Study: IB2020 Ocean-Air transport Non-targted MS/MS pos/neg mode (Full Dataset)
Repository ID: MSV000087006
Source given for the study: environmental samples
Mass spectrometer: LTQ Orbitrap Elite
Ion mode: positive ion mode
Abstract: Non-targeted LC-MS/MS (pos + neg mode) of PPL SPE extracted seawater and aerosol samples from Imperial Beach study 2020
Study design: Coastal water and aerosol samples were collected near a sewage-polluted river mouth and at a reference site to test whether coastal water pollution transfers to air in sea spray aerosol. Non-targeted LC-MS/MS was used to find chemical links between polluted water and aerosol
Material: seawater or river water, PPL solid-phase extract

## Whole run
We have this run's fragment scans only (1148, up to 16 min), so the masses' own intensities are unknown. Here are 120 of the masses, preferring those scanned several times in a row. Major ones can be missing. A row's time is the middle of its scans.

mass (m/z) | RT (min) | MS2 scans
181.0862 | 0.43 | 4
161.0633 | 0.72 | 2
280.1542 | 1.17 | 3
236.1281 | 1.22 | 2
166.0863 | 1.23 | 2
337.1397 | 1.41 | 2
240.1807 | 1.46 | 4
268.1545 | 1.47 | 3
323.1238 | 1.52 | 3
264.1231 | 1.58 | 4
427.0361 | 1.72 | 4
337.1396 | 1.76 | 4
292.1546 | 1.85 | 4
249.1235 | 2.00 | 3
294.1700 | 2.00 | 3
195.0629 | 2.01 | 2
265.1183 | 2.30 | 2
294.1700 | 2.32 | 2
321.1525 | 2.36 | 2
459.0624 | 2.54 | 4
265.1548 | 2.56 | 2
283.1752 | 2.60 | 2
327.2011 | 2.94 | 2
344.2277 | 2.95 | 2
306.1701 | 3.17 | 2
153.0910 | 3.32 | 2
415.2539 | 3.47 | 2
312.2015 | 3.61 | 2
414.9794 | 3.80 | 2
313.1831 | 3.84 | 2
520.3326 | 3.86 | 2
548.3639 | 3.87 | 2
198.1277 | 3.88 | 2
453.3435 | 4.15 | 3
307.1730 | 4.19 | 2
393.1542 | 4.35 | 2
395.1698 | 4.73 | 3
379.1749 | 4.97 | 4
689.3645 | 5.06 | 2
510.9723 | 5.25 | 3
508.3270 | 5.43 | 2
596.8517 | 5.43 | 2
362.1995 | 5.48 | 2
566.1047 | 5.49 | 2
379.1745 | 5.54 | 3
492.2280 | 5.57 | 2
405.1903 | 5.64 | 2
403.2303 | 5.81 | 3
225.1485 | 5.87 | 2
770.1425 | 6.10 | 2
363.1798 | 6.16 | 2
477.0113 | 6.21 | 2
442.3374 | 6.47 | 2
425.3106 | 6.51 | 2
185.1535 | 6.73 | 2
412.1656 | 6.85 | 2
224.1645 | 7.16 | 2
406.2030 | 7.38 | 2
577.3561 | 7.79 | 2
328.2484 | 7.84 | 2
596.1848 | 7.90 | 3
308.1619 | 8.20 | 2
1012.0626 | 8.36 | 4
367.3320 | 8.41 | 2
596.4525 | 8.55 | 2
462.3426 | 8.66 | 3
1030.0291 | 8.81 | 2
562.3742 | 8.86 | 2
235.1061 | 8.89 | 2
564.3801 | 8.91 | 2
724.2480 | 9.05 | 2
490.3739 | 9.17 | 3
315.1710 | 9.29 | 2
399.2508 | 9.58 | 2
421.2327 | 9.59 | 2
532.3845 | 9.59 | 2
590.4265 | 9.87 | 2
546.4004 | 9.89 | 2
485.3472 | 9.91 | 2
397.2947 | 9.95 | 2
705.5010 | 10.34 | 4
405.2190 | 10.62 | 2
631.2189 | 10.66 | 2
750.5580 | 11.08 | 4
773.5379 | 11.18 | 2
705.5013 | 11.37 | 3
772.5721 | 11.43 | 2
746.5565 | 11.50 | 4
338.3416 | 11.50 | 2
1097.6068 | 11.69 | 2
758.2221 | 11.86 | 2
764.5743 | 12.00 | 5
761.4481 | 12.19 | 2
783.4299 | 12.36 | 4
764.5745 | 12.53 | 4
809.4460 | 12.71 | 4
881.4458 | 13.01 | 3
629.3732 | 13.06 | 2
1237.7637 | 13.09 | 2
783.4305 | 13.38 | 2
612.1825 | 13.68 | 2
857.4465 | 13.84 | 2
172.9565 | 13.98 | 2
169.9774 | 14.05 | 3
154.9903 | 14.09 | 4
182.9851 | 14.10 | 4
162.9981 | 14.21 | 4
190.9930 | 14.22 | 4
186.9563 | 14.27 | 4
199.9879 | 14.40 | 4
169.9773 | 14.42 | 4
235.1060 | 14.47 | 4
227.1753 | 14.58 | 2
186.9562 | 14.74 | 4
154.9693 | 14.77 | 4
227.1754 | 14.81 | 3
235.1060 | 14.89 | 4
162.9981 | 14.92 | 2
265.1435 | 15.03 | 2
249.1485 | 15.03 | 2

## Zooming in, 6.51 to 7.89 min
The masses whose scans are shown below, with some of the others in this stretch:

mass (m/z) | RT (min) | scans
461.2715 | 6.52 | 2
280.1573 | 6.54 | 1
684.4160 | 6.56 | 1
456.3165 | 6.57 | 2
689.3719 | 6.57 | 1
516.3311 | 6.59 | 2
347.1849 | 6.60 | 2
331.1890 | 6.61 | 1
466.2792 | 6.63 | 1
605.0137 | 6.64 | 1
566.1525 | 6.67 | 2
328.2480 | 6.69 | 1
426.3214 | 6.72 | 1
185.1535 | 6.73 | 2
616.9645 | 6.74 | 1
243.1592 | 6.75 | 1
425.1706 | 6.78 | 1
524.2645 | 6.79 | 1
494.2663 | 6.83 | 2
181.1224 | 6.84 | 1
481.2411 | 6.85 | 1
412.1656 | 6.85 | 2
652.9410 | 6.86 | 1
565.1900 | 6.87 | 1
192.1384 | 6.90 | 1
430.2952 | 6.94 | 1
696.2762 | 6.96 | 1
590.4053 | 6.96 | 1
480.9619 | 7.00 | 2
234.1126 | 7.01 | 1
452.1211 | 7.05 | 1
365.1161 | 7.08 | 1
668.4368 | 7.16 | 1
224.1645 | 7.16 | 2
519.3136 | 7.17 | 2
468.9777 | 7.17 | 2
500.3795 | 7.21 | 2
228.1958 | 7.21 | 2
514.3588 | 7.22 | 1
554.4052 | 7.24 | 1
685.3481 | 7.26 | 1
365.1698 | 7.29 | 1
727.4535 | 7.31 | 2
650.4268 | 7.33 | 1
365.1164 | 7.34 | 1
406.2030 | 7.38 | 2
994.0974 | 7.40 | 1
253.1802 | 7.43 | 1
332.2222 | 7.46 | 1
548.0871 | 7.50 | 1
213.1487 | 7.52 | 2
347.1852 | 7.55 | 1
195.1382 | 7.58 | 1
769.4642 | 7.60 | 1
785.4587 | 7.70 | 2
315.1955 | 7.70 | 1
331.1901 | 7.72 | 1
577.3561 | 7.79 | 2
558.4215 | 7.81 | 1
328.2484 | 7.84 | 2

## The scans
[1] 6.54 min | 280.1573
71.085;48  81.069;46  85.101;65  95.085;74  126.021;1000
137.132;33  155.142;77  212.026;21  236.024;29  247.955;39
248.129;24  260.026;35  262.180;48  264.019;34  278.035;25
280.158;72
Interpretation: C12H26NO4S+; most likely C12H25NO4S as [M+H]+. No structure assigned.
Peak assignments:
  71.085 = C5H11+
  81.069 = C6H9+
  85.101 = C6H13+
  95.085 = C7H11+
  126.021 = C2H8NO3S+
  155.142 = C10H19O+
  280.158 = precursor

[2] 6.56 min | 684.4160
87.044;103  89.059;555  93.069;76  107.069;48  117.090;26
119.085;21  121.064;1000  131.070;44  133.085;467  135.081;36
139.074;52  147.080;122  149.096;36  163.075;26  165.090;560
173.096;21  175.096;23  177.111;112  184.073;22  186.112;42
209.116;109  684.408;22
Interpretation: [M+NH4]+ of C32H58O14; best candidate, uncertain: OCCOCCOCCOCCOCCOCCOCCOCCOCCOCCOCCOCCOCCOc1ccccc1.
Peak assignments:
  87.044 = C4H7O2+
  89.059 = C4H9O2+
  93.069 = C7H9+
  107.069 = C4H11O3+
  121.064 = C8H9O+
  131.070 = C6H11O3+
  133.085 = C6H13O3+
  139.074 = C8H11O2+
  147.080 = C10H11O+
  165.090 = C10H13O2+
  177.111 = C8H17O4+
  186.112 = C9H16NO3+
  209.116 = C12H17O3+
  684.408 = precursor
Structure candidates for C32H58O14 [M+NH4]+, most likely first:
  OCCOCCOCCOCCOCCOCCOCCOCCOCCOCCOCCOCCOCCOc1ccccc1: 0.60
  not listed: 0.40

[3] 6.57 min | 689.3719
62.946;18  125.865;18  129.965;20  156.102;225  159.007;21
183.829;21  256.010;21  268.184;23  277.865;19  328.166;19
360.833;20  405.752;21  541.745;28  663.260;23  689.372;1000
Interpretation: Comes out with scan 2, and the two masses fit one molecule, C32H58O14, as [M+NH4]+ there and [M+Na]+ here. That would make the ion C32H58NaO14+.

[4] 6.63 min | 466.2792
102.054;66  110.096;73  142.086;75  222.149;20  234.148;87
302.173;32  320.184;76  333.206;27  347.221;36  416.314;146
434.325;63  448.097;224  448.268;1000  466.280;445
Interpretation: Tentative composition C25H40NO7+.
Peak assignments:
  102.054 = C4H8NO2+
  110.096 = C7H12N+
  142.086 = C7H12NO2+
  234.148 = C14H20NO2+
  320.184 = C18H26NO4+
  448.268 = C25H38NO6+ (H2O lost)
  466.280 = precursor

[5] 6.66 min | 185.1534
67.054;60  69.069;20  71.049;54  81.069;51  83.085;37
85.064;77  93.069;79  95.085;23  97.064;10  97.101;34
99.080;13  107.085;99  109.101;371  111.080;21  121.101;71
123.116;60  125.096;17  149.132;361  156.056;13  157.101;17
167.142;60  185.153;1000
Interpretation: C11H21O2+; most likely C11H20O2 as [M+H]+. No structure assigned.
Peak assignments:
  67.054 = C5H7+
  69.069 = C5H9+
  71.049 = C4H7O+
  81.069 = C6H9+
  83.085 = C6H11+
  85.064 = C5H9O+
  93.069 = C7H9+
  95.085 = C7H11+ (C4H10O2 lost)
  97.101 = C7H13+ (C4H8O2 lost)
  107.085 = C8H11+
  109.101 = C8H13+ (C3H8O2 lost)
  111.080 = C7H11O+ (C4H10O lost)
  121.101 = C9H13+
  123.116 = C9H15+ (C2H6O2 lost)
  125.096 = C8H13O+ (C3H8O lost)
  149.132 = C11H17+ (2 H2O lost)
  167.142 = C11H19O+ (H2O lost)
  185.153 = precursor

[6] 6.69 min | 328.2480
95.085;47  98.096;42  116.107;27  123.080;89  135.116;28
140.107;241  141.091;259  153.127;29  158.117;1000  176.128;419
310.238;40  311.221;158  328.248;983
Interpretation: C18H33NO4, [M+H]+: CC(C)CC1NC(=O)CCCCCCCC(C)OC(=O)CC1O or an isomer (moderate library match).
Peak assignments:
  116.107 = C6H14NO+
  123.080 = C8H11O+
  135.116 = C10H15+
  140.107 = C8H14NO+
  158.117 = C8H16NO2+
  176.128 = C8H18NO3+
  328.248 = precursor

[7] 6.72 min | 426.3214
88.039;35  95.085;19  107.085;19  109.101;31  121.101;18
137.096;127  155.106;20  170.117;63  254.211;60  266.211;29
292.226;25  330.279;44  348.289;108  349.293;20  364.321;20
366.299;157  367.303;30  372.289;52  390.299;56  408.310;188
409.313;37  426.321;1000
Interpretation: C24H44NO5+; most likely C24H43NO5 as [M+H]+. No structure assigned.
Peak assignments:
  88.039 = C3H6NO2+
  95.085 = C7H11+
  107.085 = C8H11+
  109.101 = C8H13+
  121.101 = C9H13+
  137.096 = C9H13O+
  155.106 = C9H15O2+
  170.117 = C9H16NO2+
  254.211 = C15H28NO2+
  266.211 = C16H28NO2+
  292.226 = C18H30NO2+
  330.279 = C22H36NO+
  348.289 = C22H38NO2+ (C2H6O3 lost)
  364.321 = C23H42NO2+ (CH2O3 lost)
  366.299 = C22H40NO3+ (C2H4O2 lost)
  372.289 = C24H38NO2+ (3 H2O lost)
  390.299 = C24H40NO3+ (2 H2O lost)
  408.310 = C24H42NO4+ (H2O lost)
  426.321 = precursor

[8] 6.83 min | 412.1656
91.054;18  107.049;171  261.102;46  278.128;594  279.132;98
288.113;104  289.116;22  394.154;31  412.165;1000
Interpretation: Neutral formula C25H21N3O3 ([M+H]+); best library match Coelenteramide, SMILES OC(Cc1ccc(O)cc1)=Nc1ncc(-c2ccc(O)cc2)nc1Cc1ccccc1.
Peak assignments:
  91.054 = C7H7+ benzyl/tropylium
  107.049 = C7H7O+ hydroxybenzyl
  261.102 = C17H13N2O+ (*c1ncc(-c2ccc(O)cc2)nc1Cc1ccccc1)
  278.128 = C17H16N3O+
  288.113 = C18H14N3O+
  394.154 = C25H20N3O2+ (H2O lost)
  412.165 = precursor

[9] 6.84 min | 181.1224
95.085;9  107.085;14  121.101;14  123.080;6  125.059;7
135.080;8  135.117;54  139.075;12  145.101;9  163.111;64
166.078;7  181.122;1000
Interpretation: Formula C11H16O2, ion [M+H]+. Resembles Dihydroactinidiolide (CC1(C)CCCC2(C)OC(=O)C=C12) but not peak for peak; possibly an isomer.
Peak assignments:
  95.085 = C7H11+ (C4H6O2 lost)
  107.085 = C8H11+ (C3H6O2 lost)
  121.101 = C9H13+ (C2H4O2 lost)
  123.080 = C8H11O+ (C3H6O lost)
  125.059 = C7H9O2+ (C4H8 lost)
  135.117 = C10H15+ (CH2O2 lost)
  139.075 = C8H11O2+ (C3H6 lost)
  145.101 = C11H13+ (2 H2O lost)
  163.111 = C11H15O+ (H2O lost)
  181.122 = precursor

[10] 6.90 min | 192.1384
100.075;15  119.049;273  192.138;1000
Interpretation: The ion is C12H18NO+. Class: Benzene and substituted derivatives.
Peak assignments:
  100.075 = C5H10NO+ (C7H8 lost)
  119.049 = C8H7O+ (C4H11N lost)
  192.138 = precursor

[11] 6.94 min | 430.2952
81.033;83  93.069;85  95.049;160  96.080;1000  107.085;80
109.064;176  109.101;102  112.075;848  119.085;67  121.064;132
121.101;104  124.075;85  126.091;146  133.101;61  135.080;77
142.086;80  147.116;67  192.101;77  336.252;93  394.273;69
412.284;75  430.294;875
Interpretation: The ion is C26H40NO4+.
Peak assignments:
  81.033 = C5H5O+
  93.069 = C7H9+
  95.049 = C6H7O+
  96.080 = C6H10N+
  107.085 = C8H11+
  109.064 = C7H9O+
  109.101 = C8H13+
  112.075 = C6H10NO+
  119.085 = C9H11+
  121.064 = C8H9O+
  121.101 = C9H13+
  124.075 = C7H10NO+
  126.091 = C7H12NO+
  133.101 = C10H13+
  135.080 = C9H11O+
  142.086 = C7H12NO2+
  147.116 = C11H15+
  192.101 = C11H14NO2+
  336.252 = C20H34NO3+ (C6H6O lost)
  394.273 = C26H36NO2+ (2 H2O lost)
  412.284 = C26H38NO3+ (H2O lost)
  430.294 = precursor

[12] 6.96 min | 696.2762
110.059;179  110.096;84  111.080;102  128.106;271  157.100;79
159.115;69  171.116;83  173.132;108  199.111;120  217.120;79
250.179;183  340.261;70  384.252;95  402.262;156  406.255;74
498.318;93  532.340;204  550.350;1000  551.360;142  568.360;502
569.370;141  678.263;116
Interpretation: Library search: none. No confident formula. Losses from the precursor: H2O to 678.263. Fragments with one fitting formula: 173.132 C13H17+, 171.116 C13H15+, 128.106 C7H14NO+, 111.080 C7H11O+, 110.096 C7H12N+, 110.059 C6H8NO+.

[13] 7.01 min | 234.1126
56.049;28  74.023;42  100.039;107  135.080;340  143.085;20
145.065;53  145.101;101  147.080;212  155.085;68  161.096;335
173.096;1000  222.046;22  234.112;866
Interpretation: Level 3: related to the [M+H]+ ion of Metaxalone, Cc1cc(C)cc(OCC2CNC(=O)O2)c1, with +C (+12.0000 Da). So [M+H]+ of C13H15NO3. The link is tentative.
Peak assignments:
  56.049 = C3H6N+
  74.023 = C2H4NO2+
  100.039 = C4H6NO2+
  135.080 = C9H11O+ (C4H5NO2 lost)
  143.085 = C11H11+ (C2H5NO3 lost)
  145.065 = C10H9O+ (C3H7NO2 lost)
  145.101 = C11H13+ (C2H3NO3 lost)
  147.080 = C10H11O+ (C3H5NO2 lost)
  155.085 = C12H11+ (CH5NO3 lost)
  161.096 = C11H13O+ (C2H3NO2 lost)
  173.096 = C12H13O+ (CH3NO2 lost)
  234.112 = precursor

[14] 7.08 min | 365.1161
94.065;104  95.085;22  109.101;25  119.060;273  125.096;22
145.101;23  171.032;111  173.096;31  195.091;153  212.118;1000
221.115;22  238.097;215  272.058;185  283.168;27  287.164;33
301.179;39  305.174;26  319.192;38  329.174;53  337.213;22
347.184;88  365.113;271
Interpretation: C20H18ClN4O+; most likely C20H17ClN4O as [M+H]+. No structure assigned.
Peak assignments:
  94.065 = C6H8N+
  119.060 = C7H7N2+
  171.032 = C7H8ClN2O+
  195.091 = C13H11N2+
  212.118 = C13H14N3+
  238.097 = C14H12N3O+
  272.058 = C14H11ClN3O+ (C6H7N lost)
  365.113 = precursor
Structure candidates for C20H17ClN4O [M+H]+, most likely first:
  O=C(NC(=Nc1ccccc1)Nc1ccccc1)Nc1ccc(Cl)cc1 (in silico): 0.12
  not listed: 0.88

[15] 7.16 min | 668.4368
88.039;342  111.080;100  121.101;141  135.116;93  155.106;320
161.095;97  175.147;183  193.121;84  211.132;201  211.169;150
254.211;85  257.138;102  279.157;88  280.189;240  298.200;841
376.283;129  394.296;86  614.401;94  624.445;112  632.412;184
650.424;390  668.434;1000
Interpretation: The ion is C36H62NO10+.
Peak assignments:
  88.039 = C3H6NO2+
  111.080 = C7H11O+
  121.101 = C9H13+
  135.116 = C10H15+
  155.106 = C9H15O2+
  161.095 = C11H13O+
  175.147 = C13H19+
  193.121 = C12H17O2+
  211.132 = C12H19O3+
  211.169 = C13H23O2+
  254.211 = C15H28NO2+
  257.138 = C13H21O5+
  279.157 = C16H23O4+
  280.189 = C16H26NO3+
  298.200 = C16H28NO4+
  376.283 = C23H38NO3+
  614.401 = C36H56NO7+ (3 H2O lost)
  624.445 = C35H62NO8+ (CO2 lost)
  632.412 = C36H58NO8+ (2 H2O lost)
  650.424 = C36H60NO9+ (H2O lost)
  668.434 = precursor

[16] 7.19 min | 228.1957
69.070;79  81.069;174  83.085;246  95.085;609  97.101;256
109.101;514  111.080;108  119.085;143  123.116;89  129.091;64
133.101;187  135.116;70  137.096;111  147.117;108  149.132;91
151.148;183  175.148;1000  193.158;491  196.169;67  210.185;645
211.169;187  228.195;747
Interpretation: The ion is C13H26NO2+.
Peak assignments:
  69.070 = C5H9+
  81.069 = C6H9+
  83.085 = C6H11+
  95.085 = C7H11+
  97.101 = C7H13+
  109.101 = C8H13+
  111.080 = C7H11O+
  119.085 = C9H11+
  123.116 = C9H15+
  129.091 = C7H13O2+ (C6H13N lost)
  133.101 = C10H13+
  135.116 = C10H15+
  147.117 = C11H15+
  149.132 = C11H17+
  151.148 = C11H19+ (C2H7NO2 lost)
  175.148 = C13H19+ (2 H2O + NH3 lost)
  193.158 = C13H21O+ (H2O + NH3 lost)
  196.169 = C12H22NO+ (CH4O lost)
  210.185 = C13H24NO+ (H2O lost)
  211.169 = C13H23O2+ (NH3 lost)
  228.195 = precursor

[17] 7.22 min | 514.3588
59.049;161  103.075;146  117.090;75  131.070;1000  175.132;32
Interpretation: C24H52NO10+; most likely C24H48O10 as [M+NH4]+. No structure assigned.
Peak assignments:
  59.049 = C3H7O+
  103.075 = C5H11O2+
  117.090 = C6H13O2+
  131.070 = C6H11O3+
Structure candidates for C24H48O10 [M+NH4]+, most likely first:
  CC(O)COC(C)COC(C)COC(C)COC(C)COC(C)COC(C)COC(C)C(=O)O (in silico): 0.16
  CC(O)COC(C)COC(C)COC(C)C(=O)OC(C)COC(C)COC(C)COC(C)CO: 0.08
  CC(O)COC(C)COC(C)COC(C)COC(C)COC(C)COC(C)COCCC(=O)O: 0.04
  not listed: 0.72

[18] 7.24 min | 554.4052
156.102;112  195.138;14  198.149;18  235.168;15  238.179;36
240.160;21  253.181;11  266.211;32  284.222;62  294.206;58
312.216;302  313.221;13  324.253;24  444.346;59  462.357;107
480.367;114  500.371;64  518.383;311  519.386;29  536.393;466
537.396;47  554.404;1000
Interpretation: C31H56NO7+; most likely C31H55NO7 as [M+H]+. No structure assigned.
Peak assignments:
  156.102 = C8H14NO2+
  238.179 = C14H24NO2+
  266.211 = C16H28NO2+
  284.222 = C16H30NO3+
  294.206 = C17H28NO3+
  312.216 = C17H30NO4+
  324.253 = C19H34NO3+
  444.346 = C28H46NO3+
  462.357 = C28H48NO4+ (C3H8O3 lost)
  480.367 = C28H50NO5+ (C3H6O2 lost)
  500.371 = C31H50NO4+ (3 H2O lost)
  518.383 = C31H52NO5+ (2 H2O lost)
  536.393 = C31H54NO6+ (H2O lost)
  554.404 = precursor

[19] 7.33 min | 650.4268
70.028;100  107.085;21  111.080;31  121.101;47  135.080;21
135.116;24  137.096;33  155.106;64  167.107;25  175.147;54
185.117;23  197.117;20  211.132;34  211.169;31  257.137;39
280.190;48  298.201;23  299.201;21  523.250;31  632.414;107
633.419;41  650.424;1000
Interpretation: Tentative composition C36H60NO9+.
Peak assignments:
  70.028 = C3H4NO+
  107.085 = C8H11+
  111.080 = C7H11O+
  121.101 = C9H13+
  135.080 = C9H11O+
  135.116 = C10H15+
  137.096 = C9H13O+
  155.106 = C9H15O2+
  167.107 = C10H15O2+
  175.147 = C13H19+
  185.117 = C10H17O3+
  197.117 = C11H17O3+
  211.132 = C12H19O3+
  211.169 = C13H23O2+
  257.137 = C13H21O5+
  280.190 = C16H26NO3+
  298.201 = C16H28NO4+
  632.414 = C36H58NO8+ (H2O lost)
  650.424 = precursor

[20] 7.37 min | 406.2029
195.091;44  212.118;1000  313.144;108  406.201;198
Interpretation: The ion is C26H24N5+. Class: Benzene and substituted derivatives.
Peak assignments:
  195.091 = C13H11N2+
  212.118 = C13H14N3+
  313.144 = C20H17N4+ (C6H7N lost)
  406.201 = precursor

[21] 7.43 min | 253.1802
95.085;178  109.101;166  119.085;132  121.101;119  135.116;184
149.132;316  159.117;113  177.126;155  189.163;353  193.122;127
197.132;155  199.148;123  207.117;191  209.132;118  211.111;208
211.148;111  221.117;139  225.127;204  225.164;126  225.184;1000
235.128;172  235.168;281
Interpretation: C15H25O3+; most likely C15H24O3 as [M+H]+. No structure assigned.
Peak assignments:
  95.085 = C7H11+
  109.101 = C8H13+
  119.085 = C9H11+
  121.101 = C9H13+
  135.116 = C10H15+
  149.132 = C11H17+
  159.117 = C12H15+
  177.126 = C12H17O+ (C3H8O2 lost)
  189.163 = C14H21+ (CH2O2 + H2O lost)
  193.122 = C12H17O2+ (C3H8O lost)
  199.148 = C15H19+ (3 H2O lost)
  225.184 = C14H25O2+ (CO lost)
  235.168 = C15H23O2+ (H2O lost)

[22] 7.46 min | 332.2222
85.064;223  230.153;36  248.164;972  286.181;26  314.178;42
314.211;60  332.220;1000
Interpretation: The ion is C20H30NO3+.
Peak assignments:
  85.064 = C5H9O+
  248.164 = C15H22NO2+ (C5H8O lost)
  314.211 = C20H28NO2+ (H2O lost)
  332.220 = precursor

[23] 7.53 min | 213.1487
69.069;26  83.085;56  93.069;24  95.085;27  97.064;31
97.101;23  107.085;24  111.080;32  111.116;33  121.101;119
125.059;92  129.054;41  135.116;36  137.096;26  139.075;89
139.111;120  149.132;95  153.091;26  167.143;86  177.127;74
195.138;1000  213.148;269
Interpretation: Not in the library, but it fragments like Loliolide (CC1(C)CC(O)CC2(C)OC(=O)C=C12) offset by +16.0313 = +CH4. So [M+H]+ of C12H20O3. The formula is firmer than the structure.
Peak assignments:
  93.069 = C7H9+
  95.085 = C7H11+
  97.101 = C7H13+
  107.085 = C8H11+
  111.080 = C7H11O+
  111.116 = C8H15+
  121.101 = C9H13+ (C3H8O3 lost)
  135.116 = C10H15+ (C2H6O3 lost)
  137.096 = C9H13O+ (C3H8O2 lost)
  139.075 = C8H11O2+ (C4H10O lost)
  139.111 = C9H15O+ (C3H6O2 lost)
  149.132 = C11H17+ (CH2O2 + H2O lost)
  153.091 = C9H13O2+ (C3H8O lost)
  167.143 = C11H19O+ (CH2O2 lost)
  177.127 = C12H17O+ (2 H2O lost)
  195.138 = C12H19O2+ (H2O lost)
  213.148 = precursor

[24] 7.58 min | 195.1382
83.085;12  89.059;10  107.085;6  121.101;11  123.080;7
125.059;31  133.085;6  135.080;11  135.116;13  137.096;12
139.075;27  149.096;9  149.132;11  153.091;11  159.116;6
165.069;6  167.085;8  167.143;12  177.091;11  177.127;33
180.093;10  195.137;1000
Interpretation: Appears at about the same time as scan 23, and together they fit one molecule, C12H20O3, as [M+H]+ there and [M+H-H2O]+ here. So this ion is probably C12H19O2+.
Peak assignments:
  83.085 = C6H11+
  107.085 = C8H11+ (C4H8O2 lost)
  121.101 = C9H13+ (C3H6O2 lost)
  123.080 = C8H11O+ (C4H8O lost)
  125.059 = C7H9O2+ (C5H10 lost)
  135.080 = C9H11O+ (C3H8O lost)
  135.116 = C10H15+ (C2H4O2 lost)
  137.096 = C9H13O+ (C3H6O lost)
  139.075 = C8H11O2+ (C4H8 lost)
  149.096 = C10H13O+ (C2H6O lost)
  149.132 = C11H17+ (CH2O2 lost)
  153.091 = C9H13O2+ (C3H6 lost)
  159.116 = C12H15+ (2 H2O lost)
  167.143 = C11H19O+ (CO lost)
  177.127 = C12H17O+ (H2O lost)
  195.137 = precursor

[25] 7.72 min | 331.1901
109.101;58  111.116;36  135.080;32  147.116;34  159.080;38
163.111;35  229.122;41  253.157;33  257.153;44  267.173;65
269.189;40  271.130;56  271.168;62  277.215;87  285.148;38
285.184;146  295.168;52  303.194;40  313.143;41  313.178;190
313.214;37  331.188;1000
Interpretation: The ion is C20H27O4+.
Peak assignments:
  109.101 = C8H13+
  111.116 = C8H15+
  135.080 = C9H11O+
  147.116 = C11H15+
  159.080 = C11H11O+
  163.111 = C11H15O+
  229.122 = C15H17O2+
  253.157 = C18H21O+ (C2H6O3 lost)
  257.153 = C17H21O2+ (C3H6O2 lost)
  267.173 = C19H23O+ (CH2O2 + H2O lost)
  269.189 = C19H25O+ (CH2O3 lost)
  271.168 = C18H23O2+ (C2H4O2 lost)
  285.184 = C19H25O2+ (CH2O2 lost)
  295.168 = C20H23O2+ (2 H2O lost)
  303.194 = C19H27O3+ (CO lost)
  313.178 = C20H25O3+ (H2O lost)
  331.188 = precursor

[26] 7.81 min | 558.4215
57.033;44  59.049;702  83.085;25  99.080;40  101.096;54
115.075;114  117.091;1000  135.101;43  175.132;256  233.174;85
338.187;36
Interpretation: PPG (9), CC(O)COC(C)COC(C)COC(C)COC(C)COC(C)COC(C)COC(C)COC(C)CO; C27H56O10, [M+NH4]+. No standard was run. Class: Organooxygen compounds.
Peak assignments:
  57.033 = C3H5O+
  59.049 = C3H7O+
  99.080 = C6H11O+
  101.096 = C6H13O+
  115.075 = C6H11O2+
  117.091 = C6H13O2+
  135.101 = C6H15O3+
  175.132 = C9H19O3+
  233.174 = C12H25O4+
Structure candidates for C27H56O10 [M+NH4]+, most likely first:
  PPG (9), CC(O)COC(C)COC(C)COC(C)COC(C)COC(C)COC(C)COC(C)COC(C)CO: 0.94
  not listed: 0.06

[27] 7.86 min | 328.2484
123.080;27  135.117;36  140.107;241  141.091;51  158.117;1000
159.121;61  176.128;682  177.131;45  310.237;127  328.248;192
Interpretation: Level 2: C18H33NO4 | [M+H]+ | CC(C)CC1NC(=O)CCCCCCCC(C)OC(=O)CC1O Stereochemistry is not determined.
Peak assignments:
  123.080 = C8H11O+
  135.117 = C10H15+
  140.107 = C8H14NO+
  158.117 = C8H16NO2+
  176.128 = C8H18NO3+
  310.237 = C18H32NO3+ (H2O lost)
  328.248 = precursor

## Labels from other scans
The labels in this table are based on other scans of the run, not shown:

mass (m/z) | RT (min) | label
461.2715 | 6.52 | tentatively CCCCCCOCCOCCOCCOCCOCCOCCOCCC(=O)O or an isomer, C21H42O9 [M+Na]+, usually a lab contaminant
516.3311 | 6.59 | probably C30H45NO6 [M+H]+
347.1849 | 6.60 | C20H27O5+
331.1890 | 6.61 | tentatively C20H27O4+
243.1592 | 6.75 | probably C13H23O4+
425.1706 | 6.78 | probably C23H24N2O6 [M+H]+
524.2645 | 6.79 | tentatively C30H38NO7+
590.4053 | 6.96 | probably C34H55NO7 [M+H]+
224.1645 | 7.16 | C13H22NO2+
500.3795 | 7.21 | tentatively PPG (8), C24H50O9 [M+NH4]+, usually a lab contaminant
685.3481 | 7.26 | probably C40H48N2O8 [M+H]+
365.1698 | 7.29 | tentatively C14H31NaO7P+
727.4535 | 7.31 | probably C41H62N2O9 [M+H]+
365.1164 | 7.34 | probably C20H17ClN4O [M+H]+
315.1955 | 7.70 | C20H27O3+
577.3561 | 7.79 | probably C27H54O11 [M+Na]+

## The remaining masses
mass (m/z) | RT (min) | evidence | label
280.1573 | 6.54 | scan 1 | probably C12H25NO4S [M+H]+
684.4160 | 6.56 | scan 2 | tentatively OCCOCCOCCOCCOCCOCCOCCOCCOCCOCCOCCOCCOCCOc1ccccc1, C32H58O14 [M+NH4]+, usually a lab contaminant
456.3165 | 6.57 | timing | probably [M+NH4]+ of the molecule that gives 461.2715 (tentatively CCCCCCOCCOCCOCCOCCOCCOCCOCCC(=O)O or an isomer), usually a lab contaminant
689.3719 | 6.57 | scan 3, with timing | probably [M+Na]+ of the molecule that gives 684.4160 (C32H58O14), usually a lab contaminant
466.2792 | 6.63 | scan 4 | tentatively C25H40NO7+
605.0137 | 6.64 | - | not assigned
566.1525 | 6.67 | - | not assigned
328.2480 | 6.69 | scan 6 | tentatively CC(C)CC1NC(=O)CCCCCCCC(C)OC(=O)CC1O or an isomer, C18H33NO4 [M+H]+
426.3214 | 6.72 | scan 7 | probably C24H43NO5 [M+H]+
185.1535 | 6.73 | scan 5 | probably C11H20O2 [M+H]+
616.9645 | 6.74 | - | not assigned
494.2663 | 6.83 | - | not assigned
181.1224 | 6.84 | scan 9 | tentatively Dihydroactinidiolide or an isomer, C11H16O2 [M+H]+
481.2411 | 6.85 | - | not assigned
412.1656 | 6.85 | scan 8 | putatively Coelenteramide, C25H21N3O3 [M+H]+
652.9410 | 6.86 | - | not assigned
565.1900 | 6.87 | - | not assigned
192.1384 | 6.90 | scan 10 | C12H18NO+
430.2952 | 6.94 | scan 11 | C26H40NO4+
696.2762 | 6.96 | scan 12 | not assigned
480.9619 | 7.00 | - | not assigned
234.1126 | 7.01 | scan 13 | probably C13H15NO3 [M+H]+
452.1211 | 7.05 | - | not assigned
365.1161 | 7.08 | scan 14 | probably C20H17ClN4O [M+H]+
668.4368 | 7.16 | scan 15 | C36H62NO10+
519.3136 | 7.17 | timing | probably [M+Na]+ of the molecule that gives 514.3588 (C24H48O10)
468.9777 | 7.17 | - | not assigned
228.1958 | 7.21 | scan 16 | C13H26NO2+
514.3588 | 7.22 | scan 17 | probably C24H48O10 [M+NH4]+
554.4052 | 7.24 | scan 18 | probably C31H55NO7 [M+H]+
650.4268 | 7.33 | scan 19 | tentatively C36H60NO9+
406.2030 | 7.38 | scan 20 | C26H24N5+
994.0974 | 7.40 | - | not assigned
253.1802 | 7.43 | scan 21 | probably C15H24O3 [M+H]+
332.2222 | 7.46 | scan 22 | C20H30NO3+
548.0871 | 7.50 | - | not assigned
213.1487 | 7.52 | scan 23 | probably C12H20O3 [M+H]+
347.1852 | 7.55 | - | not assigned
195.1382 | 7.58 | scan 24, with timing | probably [M+H-H2O]+ of the molecule that gives 213.1487 (C12H20O3)
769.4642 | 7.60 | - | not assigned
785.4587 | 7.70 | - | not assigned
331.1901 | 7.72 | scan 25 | C20H27O4+
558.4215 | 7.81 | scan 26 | PPG (9), C27H56O10 [M+NH4]+, usually a lab contaminant
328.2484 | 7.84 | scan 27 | putatively CC(C)CC1NC(=O)CCCCCCCC(C)OC(=O)CC1O, C18H33NO4 [M+H]+

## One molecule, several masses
- At 6.52 min, 2 masses probably come from one molecule, tentatively CCCCCCOCCOCCOCCOCCOCCOCCOCCC(=O)O or an isomer (C21H42O9), usually a lab contaminant: 461.2715 [M+Na]+ and 456.3165 [M+NH4]+.
- At 6.56 min, 2 masses probably come from one molecule, tentatively OCCOCCOCCOCCOCCOCCOCCOCCOCCOCCOCCOCCOCCOc1ccccc1 (C32H58O14), usually a lab contaminant: 684.4160 [M+NH4]+ and 689.3719 [M+Na]+.
- At 7.22 min, 2 masses probably come from one molecule, C24H48O10: 514.3588 [M+NH4]+ and 519.3136 [M+Na]+.
- At 7.52 min, 2 masses probably come from one molecule, C12H20O3: 213.1487 [M+H]+ and 195.1382 [M+H-H2O]+.